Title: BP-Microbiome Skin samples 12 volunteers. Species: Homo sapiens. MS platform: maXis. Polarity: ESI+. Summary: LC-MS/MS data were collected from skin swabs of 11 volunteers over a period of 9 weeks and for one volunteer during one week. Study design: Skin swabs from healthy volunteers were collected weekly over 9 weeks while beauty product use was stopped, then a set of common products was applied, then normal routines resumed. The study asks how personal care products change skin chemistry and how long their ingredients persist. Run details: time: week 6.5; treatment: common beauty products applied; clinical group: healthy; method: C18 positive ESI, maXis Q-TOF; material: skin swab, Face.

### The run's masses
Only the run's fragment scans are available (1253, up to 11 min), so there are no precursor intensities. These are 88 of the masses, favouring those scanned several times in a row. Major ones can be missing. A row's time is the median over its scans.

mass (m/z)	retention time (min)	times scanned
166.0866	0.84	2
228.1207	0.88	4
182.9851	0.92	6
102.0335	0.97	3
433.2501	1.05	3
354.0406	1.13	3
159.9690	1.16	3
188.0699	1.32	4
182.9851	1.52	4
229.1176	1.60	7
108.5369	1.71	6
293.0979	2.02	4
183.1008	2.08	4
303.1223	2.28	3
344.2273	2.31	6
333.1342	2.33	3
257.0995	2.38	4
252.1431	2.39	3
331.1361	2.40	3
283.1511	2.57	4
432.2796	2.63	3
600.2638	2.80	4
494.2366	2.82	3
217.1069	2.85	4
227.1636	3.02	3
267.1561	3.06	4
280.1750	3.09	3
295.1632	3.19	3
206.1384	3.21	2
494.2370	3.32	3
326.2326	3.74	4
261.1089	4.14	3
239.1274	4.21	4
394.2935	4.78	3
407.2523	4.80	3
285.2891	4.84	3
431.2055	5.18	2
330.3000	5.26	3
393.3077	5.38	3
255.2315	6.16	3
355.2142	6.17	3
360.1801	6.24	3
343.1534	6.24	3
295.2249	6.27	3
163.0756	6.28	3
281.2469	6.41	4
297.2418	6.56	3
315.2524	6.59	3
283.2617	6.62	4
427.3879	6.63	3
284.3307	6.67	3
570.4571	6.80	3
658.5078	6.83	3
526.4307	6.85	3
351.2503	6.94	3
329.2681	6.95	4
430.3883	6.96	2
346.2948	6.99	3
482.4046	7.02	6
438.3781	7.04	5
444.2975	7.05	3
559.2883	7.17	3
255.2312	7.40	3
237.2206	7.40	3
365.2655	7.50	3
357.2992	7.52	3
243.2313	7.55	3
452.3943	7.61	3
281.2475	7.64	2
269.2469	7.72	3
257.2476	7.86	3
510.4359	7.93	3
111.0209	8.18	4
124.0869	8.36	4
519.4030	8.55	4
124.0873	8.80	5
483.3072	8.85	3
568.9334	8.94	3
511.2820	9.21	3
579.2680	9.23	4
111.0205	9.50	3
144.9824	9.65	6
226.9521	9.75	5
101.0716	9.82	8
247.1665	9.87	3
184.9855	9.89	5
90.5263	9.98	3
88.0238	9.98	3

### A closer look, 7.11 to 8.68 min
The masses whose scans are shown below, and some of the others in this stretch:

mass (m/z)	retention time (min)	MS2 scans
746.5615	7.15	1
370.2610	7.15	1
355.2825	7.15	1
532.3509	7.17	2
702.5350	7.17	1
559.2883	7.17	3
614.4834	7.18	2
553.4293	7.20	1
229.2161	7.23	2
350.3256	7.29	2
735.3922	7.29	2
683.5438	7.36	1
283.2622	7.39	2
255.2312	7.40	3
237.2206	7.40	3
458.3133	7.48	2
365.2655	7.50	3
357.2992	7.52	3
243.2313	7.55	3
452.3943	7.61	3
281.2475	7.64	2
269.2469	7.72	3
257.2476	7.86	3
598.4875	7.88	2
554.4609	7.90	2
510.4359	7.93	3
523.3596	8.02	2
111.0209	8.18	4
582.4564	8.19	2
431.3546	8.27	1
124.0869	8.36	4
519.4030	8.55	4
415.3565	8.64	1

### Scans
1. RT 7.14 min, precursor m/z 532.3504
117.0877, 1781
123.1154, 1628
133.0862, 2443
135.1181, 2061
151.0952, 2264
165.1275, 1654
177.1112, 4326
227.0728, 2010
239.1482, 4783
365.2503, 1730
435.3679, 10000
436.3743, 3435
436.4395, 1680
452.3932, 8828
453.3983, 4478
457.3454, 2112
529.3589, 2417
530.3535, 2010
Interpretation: Tentative composition C24H54NO9S+. This scan alone may not settle the call.

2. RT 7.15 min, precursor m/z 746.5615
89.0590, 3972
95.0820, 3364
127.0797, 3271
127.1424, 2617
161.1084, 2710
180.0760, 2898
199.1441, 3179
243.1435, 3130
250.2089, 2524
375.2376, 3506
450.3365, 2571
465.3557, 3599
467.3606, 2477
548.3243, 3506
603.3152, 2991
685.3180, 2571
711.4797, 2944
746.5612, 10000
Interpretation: Tentative composition C37H80NO13+. This scan alone may not settle the call. Some main peaks are unassigned, so the spectrum may be mixed.

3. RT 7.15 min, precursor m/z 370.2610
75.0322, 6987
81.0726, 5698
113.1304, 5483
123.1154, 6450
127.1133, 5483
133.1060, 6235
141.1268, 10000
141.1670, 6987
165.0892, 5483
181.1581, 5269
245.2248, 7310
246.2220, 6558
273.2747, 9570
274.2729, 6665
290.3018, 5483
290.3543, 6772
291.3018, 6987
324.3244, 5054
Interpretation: Tentative composition C20H36NO5+. The call may need more than this one scan.

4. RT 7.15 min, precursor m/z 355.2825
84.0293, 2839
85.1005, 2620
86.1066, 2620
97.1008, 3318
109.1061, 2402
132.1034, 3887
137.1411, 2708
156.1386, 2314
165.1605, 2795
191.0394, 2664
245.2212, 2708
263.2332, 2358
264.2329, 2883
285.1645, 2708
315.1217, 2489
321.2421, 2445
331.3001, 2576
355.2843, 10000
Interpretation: Tentative composition C21H39O4+. This scan alone may not settle the call. Some main peaks are unassigned, so the spectrum may be mixed.

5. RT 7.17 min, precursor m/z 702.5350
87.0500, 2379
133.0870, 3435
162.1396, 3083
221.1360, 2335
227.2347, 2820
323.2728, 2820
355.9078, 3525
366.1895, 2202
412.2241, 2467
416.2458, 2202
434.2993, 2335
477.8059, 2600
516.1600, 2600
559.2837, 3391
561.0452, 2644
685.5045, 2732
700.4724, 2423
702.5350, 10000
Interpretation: Tentative composition C35H76NO12+. This scan alone may not settle the call.

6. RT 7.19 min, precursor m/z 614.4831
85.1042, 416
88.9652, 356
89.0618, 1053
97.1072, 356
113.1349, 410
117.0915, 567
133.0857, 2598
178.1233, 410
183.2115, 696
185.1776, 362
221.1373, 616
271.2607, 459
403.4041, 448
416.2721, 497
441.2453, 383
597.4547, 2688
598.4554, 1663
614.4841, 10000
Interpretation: Tentative composition C31H68NO10+.
Peaks: 117.0915 C6H13O2+ | 133.0857 C6H13O3+ | 178.1233 C11H16NO+ | 183.2115 C13H27+ | 221.1373 C10H21O5+ | 271.2607 C17H35O2+ | 597.4547 C31H65O10+ (loss of NH3) | 598.4554 C30H64NO10+ (loss of CH4) | 614.4841 C31H68NO10+ precursor

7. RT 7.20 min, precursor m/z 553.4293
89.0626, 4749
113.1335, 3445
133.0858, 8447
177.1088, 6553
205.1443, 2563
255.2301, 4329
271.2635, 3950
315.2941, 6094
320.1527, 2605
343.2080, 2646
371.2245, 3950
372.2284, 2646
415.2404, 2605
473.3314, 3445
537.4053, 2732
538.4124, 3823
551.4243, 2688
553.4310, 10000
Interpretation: The ion is C29H61O9+. This scan alone may not settle the call. Some main peaks are unassigned, so the spectrum may be mixed.

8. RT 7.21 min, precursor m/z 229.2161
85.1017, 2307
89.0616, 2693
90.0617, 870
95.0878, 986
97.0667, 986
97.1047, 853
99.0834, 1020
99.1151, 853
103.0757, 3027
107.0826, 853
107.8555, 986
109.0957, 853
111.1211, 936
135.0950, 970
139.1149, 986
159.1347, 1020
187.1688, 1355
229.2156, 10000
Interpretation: The ion is C14H29O2+.

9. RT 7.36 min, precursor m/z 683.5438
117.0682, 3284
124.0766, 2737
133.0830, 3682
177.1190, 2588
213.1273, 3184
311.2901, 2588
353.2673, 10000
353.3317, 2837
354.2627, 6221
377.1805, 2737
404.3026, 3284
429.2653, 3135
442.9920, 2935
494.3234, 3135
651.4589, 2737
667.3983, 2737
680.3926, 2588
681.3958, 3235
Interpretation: Tentative composition C38H76NaO8+. This ion alone may not settle the call. Some main peaks are unassigned, so the spectrum may be mixed.

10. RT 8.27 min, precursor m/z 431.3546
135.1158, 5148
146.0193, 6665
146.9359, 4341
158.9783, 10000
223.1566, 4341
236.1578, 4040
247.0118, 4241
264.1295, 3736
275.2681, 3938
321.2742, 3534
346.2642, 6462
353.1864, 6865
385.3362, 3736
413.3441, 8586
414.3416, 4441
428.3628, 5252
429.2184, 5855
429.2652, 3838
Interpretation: The ion is C28H47O3+. This scan alone may not settle the call. Some main peaks are unassigned, so the spectrum may be mixed.

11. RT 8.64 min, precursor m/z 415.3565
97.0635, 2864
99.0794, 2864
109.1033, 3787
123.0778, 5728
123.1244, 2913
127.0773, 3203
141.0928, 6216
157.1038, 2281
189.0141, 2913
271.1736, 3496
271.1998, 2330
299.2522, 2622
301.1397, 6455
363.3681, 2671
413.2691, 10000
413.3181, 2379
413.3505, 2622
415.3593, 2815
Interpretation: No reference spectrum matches. Formula: undetermined.

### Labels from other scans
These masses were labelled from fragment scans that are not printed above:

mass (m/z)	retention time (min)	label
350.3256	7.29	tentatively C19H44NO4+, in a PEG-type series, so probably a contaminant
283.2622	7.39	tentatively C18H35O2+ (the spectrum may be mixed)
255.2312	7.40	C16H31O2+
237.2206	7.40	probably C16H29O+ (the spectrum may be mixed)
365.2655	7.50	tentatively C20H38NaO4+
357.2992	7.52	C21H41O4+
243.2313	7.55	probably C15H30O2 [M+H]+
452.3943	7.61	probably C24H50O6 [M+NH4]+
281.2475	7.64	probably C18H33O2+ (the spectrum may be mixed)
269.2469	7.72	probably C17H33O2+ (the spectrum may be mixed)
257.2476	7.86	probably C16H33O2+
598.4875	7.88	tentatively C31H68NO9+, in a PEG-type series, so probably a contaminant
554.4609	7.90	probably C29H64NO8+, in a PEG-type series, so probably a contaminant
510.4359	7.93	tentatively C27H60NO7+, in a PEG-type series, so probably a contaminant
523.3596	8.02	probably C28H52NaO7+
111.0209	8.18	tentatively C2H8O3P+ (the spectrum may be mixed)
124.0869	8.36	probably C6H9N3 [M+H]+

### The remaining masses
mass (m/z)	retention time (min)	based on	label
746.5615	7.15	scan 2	tentatively C37H80NO13+ (the spectrum may be mixed), in a PEG-type series, so probably a contaminant
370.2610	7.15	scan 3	tentatively C20H36NO5+, in a PEG-type series, so probably a contaminant
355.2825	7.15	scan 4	tentatively C21H39O4+ (the spectrum may be mixed)
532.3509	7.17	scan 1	tentatively C24H54NO9S+, in a PEG-type series, so probably a contaminant
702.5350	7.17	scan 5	tentatively C35H76NO12+, in a PEG-type series, so probably a contaminant
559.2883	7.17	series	likely a PEG-type polymer or detergent, in a series with steps of C2H4O
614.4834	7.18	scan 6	tentatively C31H68NO10+, in a PEG-type series, so probably a contaminant
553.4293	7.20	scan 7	probably C29H61O9+ (the spectrum may be mixed)
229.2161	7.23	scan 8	probably C14H29O2+
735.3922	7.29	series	likely a PEG-type polymer or detergent, in a series with steps of C2H4O
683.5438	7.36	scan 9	tentatively C38H76NaO8+ (the spectrum may be mixed)
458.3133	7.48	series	likely a PEG-type polymer or detergent, in a series with steps of C2H4O
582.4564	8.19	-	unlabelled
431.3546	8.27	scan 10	probably C28H47O3+ (the spectrum may be mixed)
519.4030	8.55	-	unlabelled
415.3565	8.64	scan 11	unlabelled